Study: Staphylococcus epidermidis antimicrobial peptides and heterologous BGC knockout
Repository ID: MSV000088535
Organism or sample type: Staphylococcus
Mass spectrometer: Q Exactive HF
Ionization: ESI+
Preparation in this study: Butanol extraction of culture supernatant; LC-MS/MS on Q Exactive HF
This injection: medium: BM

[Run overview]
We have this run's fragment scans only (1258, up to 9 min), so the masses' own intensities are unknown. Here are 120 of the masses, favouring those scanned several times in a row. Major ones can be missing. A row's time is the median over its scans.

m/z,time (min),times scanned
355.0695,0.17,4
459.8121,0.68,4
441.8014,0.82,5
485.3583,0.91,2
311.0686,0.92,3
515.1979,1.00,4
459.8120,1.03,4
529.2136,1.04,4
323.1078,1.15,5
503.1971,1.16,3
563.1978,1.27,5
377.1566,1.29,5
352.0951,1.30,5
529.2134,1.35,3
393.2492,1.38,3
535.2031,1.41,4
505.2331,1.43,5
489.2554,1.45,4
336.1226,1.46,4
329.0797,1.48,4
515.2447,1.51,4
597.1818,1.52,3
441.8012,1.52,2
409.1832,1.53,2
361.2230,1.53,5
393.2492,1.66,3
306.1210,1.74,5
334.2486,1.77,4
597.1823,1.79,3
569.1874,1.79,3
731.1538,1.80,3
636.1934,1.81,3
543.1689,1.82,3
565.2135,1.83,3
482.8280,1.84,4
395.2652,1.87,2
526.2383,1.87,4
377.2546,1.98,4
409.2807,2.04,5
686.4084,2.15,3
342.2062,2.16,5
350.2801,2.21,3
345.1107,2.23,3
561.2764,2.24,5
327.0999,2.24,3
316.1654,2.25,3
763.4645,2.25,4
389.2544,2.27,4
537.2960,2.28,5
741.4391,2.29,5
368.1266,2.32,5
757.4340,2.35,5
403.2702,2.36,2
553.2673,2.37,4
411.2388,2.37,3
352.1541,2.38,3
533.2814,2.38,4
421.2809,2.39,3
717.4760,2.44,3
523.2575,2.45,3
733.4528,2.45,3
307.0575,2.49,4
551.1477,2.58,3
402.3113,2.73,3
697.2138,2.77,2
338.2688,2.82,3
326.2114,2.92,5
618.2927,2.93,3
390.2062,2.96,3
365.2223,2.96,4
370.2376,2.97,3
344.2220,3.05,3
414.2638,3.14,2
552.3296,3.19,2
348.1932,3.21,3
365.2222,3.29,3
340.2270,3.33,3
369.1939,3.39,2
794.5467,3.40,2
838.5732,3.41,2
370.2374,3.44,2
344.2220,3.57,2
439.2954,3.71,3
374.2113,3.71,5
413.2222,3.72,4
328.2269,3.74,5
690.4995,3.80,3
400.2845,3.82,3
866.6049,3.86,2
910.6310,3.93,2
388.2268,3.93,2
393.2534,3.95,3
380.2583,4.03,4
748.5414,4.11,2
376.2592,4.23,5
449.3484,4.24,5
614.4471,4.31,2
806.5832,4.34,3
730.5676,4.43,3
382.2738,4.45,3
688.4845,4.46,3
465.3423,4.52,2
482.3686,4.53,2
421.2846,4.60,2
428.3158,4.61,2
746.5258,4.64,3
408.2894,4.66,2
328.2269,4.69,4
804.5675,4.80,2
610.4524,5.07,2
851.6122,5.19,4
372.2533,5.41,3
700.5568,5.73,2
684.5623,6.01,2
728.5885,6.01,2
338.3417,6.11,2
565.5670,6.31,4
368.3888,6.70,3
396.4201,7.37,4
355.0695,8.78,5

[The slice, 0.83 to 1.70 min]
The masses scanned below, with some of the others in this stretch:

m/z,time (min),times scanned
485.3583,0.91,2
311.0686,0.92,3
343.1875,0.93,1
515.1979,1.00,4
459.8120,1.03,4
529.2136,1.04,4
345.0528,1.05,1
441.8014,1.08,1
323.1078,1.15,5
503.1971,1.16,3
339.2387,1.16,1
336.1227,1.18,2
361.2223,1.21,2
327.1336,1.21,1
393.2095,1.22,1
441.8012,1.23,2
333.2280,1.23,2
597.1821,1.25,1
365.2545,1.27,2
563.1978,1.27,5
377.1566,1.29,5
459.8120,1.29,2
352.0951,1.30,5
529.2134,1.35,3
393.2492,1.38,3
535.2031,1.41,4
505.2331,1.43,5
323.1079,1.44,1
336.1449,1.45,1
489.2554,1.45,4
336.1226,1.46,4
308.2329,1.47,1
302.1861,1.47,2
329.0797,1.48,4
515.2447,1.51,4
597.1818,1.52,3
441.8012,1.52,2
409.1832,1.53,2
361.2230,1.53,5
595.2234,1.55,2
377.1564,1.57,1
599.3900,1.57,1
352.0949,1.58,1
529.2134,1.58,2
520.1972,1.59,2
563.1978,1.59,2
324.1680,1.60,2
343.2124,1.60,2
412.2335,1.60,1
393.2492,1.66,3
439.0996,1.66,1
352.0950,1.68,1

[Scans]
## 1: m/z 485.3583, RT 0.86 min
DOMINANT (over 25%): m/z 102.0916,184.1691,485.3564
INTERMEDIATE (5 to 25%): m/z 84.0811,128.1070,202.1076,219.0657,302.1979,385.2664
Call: C26H49N2O6+; most likely C26H48N2O6 as [M+H]+. No structure assigned. (p = 0.97). Likely class: Piperidines.
Annotated peaks:
  485.3564 C26H49N2O6+ (precursor)
  302.1979 C15H28NO5+
  219.0657 C12H11O4+
  202.1076 C9H16NO4+
  184.1691 C11H22NO+
  128.1070 C7H14NO+
  102.0916 C5H12NO+
  84.0811 C5H10N+
Ranked candidates for C26H48N2O6 [M+H]+:
  CC1(C)CC(OC(=O)CCC(=O)OC2CC(C)(C)N(CCO)C(C)(C)C2)CC(C)(C)N1CCO (0.49)
  CCON1C(C)(C)CC(OC(=O)CCC(=O)OC2CC(C)(C)N(OCC)C(C)(C)C2)CC1(C)C (0.05)
  other (0.46)

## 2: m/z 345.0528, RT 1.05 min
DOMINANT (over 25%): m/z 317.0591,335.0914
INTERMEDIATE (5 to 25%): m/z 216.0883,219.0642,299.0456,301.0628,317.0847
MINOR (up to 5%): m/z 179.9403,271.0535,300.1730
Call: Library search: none. No formula scored well. Neutral losses: CO to 317.0591, CO2 to 301.0628.

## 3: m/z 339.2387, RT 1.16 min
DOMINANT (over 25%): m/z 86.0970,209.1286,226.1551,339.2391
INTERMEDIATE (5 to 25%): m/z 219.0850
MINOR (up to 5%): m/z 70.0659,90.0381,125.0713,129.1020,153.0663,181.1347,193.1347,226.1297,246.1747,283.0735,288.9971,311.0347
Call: C17H31N4O3+; most likely C17H30N4O3 as [M+H]+. No structure assigned. (p = 0.71).
Annotated peaks:
  339.2391 C17H31N4O3+ (precursor)
  226.1551 C11H20N3O2+
  209.1286 C11H17N2O2+
  125.0713 C6H9N2O+
  86.0970 C5H12N+
  70.0659 C4H8N+

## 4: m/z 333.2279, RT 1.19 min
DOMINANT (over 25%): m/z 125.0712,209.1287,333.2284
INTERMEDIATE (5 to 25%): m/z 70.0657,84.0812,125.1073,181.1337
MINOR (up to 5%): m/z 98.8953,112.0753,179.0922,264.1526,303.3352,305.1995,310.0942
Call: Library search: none. Formula candidates: C18H29N4O2+ 0.14. Low-mass fragments fit 125.1073 C7H13N2+, 125.0712 C6H9N2O+, 84.0812 C5H10N+, 70.0657 C4H8N+. Commonly read as 84.0812 (lysine or pipecolate immonium), 70.0657 (proline immonium), though other structures fit.

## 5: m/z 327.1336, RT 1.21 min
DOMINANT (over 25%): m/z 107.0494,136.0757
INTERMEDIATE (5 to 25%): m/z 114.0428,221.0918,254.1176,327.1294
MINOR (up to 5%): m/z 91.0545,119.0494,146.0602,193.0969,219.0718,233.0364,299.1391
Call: Likely O=C1NC(Cc2ccc(O)cc2)C(=O)NC1Cc1ccc(O)cc1 or a close isomer (C18H18N2O4, [M+H]+). (p = 0.78). Likely class: Carboxylic acids and derivatives.
Annotated peaks:
  299.1391 C17H19N2O3+
  254.1176 C16H16NO2+
  221.0918 C11H13N2O3+
  136.0757 C8H10NO+
  107.0494 C7H7O+

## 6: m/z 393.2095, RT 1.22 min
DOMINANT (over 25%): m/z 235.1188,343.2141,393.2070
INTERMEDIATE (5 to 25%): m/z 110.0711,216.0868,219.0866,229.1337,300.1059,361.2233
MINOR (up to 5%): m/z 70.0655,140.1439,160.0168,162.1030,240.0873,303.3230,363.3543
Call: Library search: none. No formula scored well. Low-mass fragments fit 162.1030 C9H12N3+, 140.1439 C9H18N+, 110.0711 C5H8N3+, 70.0655 C4H8N+. Commonly read as 110.0711 (histidine immonium), though other structures fit.

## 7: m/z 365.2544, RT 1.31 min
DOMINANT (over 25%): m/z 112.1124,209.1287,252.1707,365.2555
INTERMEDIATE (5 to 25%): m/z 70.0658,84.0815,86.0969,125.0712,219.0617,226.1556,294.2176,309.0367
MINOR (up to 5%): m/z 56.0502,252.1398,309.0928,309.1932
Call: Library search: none. Formula candidates: C19H33N4O3+ 0.65. Top candidate: [M+H]+ of C19H32N4O3. Under C19H33N4O3+: fragments: 294.2176 C16H28N3O2+, 252.1707 C13H22N3O2+, 226.1556 C11H20N3O2+, 209.1287 C11H17N2O2+, 125.0712 C6H9N2O+, 112.1124 C7H14N+, 86.0969 C5H12N+, 84.0815 C5H10N+, 70.0658 C4H8N+.

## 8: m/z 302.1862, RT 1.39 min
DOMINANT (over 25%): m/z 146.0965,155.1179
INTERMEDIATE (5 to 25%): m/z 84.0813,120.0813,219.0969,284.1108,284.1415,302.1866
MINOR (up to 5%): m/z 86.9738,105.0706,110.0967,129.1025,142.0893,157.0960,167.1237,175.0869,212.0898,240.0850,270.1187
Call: Ion C17H24N3O2+; neutral C17H23N3O2, RDBE 8; structure open.
Annotated peaks:
  302.1866 C17H24N3O2+ (precursor)
  175.0869 C10H11N2O+
  155.1179 C8H15N2O+
  146.0965 C10H12N+
  129.1025 C6H13N2O+
  120.0813 C8H10N+
  84.0813 C5H10N+

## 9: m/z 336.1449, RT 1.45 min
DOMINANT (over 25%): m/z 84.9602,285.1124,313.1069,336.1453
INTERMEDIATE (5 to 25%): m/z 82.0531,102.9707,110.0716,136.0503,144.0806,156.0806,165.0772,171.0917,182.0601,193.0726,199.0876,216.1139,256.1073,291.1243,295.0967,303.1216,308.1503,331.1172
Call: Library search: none. No formula scored well. Neutral losses: CO to 308.1503, CH3NO to 291.1243. Low-mass fragments fit 171.0917 C11H11N2+, 165.0772 C7H9N4O+, 110.0716 C5H8N3+. Commonly read as 110.0716 (histidine immonium), though other structures fit.

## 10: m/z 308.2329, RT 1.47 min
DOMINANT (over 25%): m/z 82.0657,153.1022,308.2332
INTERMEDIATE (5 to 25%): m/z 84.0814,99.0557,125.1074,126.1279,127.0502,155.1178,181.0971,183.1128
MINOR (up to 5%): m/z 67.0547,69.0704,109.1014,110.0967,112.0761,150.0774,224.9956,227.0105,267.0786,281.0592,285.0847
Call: Best ion formula, uncertain: C17H30N3O2+. (p = 0.54).
Annotated peaks:
  308.2332 C17H30N3O2+ (precursor)
  183.1128 C9H15N2O2+
  181.0971 C9H13N2O2+
  155.1178 C8H15N2O+
  153.1022 C8H13N2O+
  127.0502 C5H7N2O2+
  126.1279 C8H16N+
  125.1074 C7H13N2+
  112.0761 C6H10NO+
  110.0967 C7H12N+
  109.1014 C8H13+
  99.0557 C4H7N2O+
  84.0814 C5H10N+
  82.0657 C5H8N+
  69.0704 C5H9+
  67.0547 C5H7+
Ranked candidates for C17H29N3O2 [M+H]+:
  CN1CC2C(CCCN2C(=O)NC2CC(C(C)(C)C)C2)C1=O (0.15)
  CC(C)C1CCCN(C(=O)C(=O)N2CC3CCCC(C2)N3)C1 (0.04)
  other (0.81)

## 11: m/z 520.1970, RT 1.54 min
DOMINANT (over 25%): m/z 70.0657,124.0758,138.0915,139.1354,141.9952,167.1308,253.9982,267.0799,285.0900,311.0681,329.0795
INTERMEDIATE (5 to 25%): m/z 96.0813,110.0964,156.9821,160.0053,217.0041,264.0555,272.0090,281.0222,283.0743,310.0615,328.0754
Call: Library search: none. No formula scored well. Low-mass fragments fit 138.0915 C8H12NO+, 124.0758 C7H10NO+, 110.0964 C7H12N+, 96.0813 C6H10N+, 70.0657 C4H8N+. Commonly read as 70.0657 (proline immonium), though other structures fit.

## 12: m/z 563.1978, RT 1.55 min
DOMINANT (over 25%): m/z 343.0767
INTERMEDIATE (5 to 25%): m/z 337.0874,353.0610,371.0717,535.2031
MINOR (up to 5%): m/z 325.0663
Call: Formula C23H32F2N4O8S ([M+H]+), rings plus double bonds: 9. No structure assigned.
Annotated peaks:
  535.2031 C22H33F2N4O7S+
  371.0717 C15H16FN2O6S+
  353.0610 C15H14FN2O5S+
  343.0767 C14H16FN2O5S+

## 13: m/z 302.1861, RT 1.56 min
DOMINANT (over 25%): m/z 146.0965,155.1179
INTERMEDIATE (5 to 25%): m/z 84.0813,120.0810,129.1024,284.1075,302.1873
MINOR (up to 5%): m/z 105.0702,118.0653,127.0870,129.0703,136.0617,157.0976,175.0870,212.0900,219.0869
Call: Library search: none. Formula candidates: C17H24N3O2+ 0.69. Top candidate: [M+H]+ of C17H23N3O2. Under C17H24N3O2+: fragments: 155.1179 C8H15N2O+, 146.0965 C10H12N+, 129.1024 C6H13N2O+, 120.0810 C8H10N+, 84.0813 C5H10N+.

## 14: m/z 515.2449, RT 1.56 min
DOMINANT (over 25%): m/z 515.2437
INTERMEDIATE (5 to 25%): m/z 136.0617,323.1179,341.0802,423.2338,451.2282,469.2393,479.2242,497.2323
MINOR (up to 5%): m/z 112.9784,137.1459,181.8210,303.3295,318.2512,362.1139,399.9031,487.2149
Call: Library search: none. No formula scored well. Neutral losses: C2H4 to 487.2149, 2 H2O to 479.2242. Low-mass fragments fit 136.0617 C5H6N5+. Commonly read as 136.0617 (protonated adenine), though other structures fit.

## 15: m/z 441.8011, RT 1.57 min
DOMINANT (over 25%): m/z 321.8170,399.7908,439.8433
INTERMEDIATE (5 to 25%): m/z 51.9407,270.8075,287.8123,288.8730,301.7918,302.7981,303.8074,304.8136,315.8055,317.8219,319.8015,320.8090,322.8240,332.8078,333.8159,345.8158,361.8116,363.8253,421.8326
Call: Likely inorganic or metal-containing ion. (p = 0.80)

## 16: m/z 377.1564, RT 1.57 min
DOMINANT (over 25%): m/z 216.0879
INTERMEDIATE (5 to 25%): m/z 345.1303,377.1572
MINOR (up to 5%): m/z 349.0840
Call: Likely COC(=O)NC(CCc1c(C)nc2n(C)c3nc[nH]c3c(=O)n12)C(=O)OC (C16H20N6O5, [M+H]+). (p = 0.74).
Ranked candidates for C16H20N6O5 [M+H]+:
  COC(=O)NC(CCc1c(C)nc2n(C)c3nc[nH]c3c(=O)n12)C(=O)OC (0.74)
  other (0.26)

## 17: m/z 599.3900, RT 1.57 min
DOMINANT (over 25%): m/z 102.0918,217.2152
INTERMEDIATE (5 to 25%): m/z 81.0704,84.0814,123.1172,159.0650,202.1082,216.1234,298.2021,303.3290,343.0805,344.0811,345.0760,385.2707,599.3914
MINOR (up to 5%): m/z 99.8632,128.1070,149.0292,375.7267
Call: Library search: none. No formula scored well. Low-mass fragments fit 123.1172 C9H15+, 102.0918 C5H12NO+, 84.0814 C5H10N+, 81.0704 C6H9+. Commonly read as 84.0814 (lysine or pipecolate immonium), though other structures fit.

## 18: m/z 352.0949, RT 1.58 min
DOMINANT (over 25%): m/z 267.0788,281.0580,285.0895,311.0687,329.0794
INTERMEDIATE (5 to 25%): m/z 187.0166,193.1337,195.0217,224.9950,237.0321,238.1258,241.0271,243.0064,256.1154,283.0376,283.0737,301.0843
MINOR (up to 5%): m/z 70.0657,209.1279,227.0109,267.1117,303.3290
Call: Probably not a sample metabolite as such: iron adduct ion, FeC14H22N3O4+. (p = 0.89)

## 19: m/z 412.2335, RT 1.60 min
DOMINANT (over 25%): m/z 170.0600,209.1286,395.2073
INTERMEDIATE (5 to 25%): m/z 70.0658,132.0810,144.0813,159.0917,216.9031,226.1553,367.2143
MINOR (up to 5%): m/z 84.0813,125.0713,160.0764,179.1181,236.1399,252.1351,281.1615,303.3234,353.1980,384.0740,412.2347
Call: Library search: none. Formula candidates: C18H36N3NaO4P+ 0.08. Neutral losses: NH3 to 395.2073. Low-mass fragments fit 159.0917 C10H11N2+, 144.0813 C10H10N+, 132.0810 C9H10N+. Commonly read as 159.0917 (tryptophan immonium), though other structures fit.

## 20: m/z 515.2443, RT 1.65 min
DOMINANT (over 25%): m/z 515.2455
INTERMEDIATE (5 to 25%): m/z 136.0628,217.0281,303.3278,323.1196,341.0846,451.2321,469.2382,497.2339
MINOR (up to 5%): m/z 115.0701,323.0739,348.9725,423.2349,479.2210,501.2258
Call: Formula C23H28F2N10O2 ([M+H]+), rings plus double bonds: 14. No structure assigned.
Annotated peaks:
  515.2455 C23H29F2N10O2+ (precursor)
  497.2339 C23H27F2N10O+
  479.2210 C23H26FN9O2+•
  469.2382 C22H27F2N10+
  451.2321 C21H27N10O2+
  341.0846 C17H11F2N4O2+
  323.0739 C17H9F2N4O+

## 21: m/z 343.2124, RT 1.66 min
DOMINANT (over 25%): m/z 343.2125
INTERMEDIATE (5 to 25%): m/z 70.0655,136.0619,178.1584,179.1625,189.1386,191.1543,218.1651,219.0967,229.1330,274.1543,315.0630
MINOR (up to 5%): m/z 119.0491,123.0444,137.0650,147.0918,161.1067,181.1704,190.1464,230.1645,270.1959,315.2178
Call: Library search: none. No formula scored well. Neutral losses: CO to 315.2178. Low-mass fragments fit 147.0918 C9H11N2+, 136.0619 C5H6N5+, 123.0444 C7H7O2+, 119.0491 C8H7O+, 70.0655 C4H8N+. Commonly read as 136.0619 (protonated adenine), 70.0655 (proline immonium), though other structures fit.

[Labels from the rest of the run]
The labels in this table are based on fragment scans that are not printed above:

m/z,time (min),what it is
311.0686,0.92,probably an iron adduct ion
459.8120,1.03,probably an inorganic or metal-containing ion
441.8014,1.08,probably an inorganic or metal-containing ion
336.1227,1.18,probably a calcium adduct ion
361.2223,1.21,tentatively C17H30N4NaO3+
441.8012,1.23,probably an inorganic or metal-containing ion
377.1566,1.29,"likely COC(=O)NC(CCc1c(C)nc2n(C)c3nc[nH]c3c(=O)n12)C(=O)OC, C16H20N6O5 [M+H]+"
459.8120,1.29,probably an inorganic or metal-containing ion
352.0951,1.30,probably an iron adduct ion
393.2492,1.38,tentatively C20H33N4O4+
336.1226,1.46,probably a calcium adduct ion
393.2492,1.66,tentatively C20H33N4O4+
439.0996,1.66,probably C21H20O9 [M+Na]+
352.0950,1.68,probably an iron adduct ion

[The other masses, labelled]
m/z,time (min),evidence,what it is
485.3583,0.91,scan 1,probably C26H48N2O6 [M+H]+
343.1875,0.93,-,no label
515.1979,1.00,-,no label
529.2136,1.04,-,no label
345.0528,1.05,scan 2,no label
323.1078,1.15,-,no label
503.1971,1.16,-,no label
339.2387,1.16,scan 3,probably C17H30N4O3 [M+H]+
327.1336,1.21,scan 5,"likely O=C1NC(Cc2ccc(O)cc2)C(=O)NC1Cc1ccc(O)cc1 or an isomer, C18H18N2O4 [M+H]+"
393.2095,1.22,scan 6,no label
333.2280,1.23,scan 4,no label
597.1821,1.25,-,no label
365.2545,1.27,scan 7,no label
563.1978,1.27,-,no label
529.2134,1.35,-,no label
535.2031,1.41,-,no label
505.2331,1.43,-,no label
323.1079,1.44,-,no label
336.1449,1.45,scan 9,no label
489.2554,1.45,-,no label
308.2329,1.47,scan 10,tentatively C17H30N3O2+
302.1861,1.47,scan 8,C17H24N3O2+
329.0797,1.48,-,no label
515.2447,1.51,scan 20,probably C23H28F2N10O2 [M+H]+
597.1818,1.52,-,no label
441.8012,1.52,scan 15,probably an inorganic or metal-containing ion
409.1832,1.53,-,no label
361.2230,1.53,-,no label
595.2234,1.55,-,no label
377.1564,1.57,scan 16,"likely COC(=O)NC(CCc1c(C)nc2n(C)c3nc[nH]c3c(=O)n12)C(=O)OC, C16H20N6O5 [M+H]+"
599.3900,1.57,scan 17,no label
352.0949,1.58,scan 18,probably an iron adduct ion
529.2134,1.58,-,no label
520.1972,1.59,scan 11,no label
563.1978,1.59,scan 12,probably C23H32F2N4O8S [M+H]+
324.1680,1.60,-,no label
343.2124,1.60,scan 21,no label
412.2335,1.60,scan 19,no label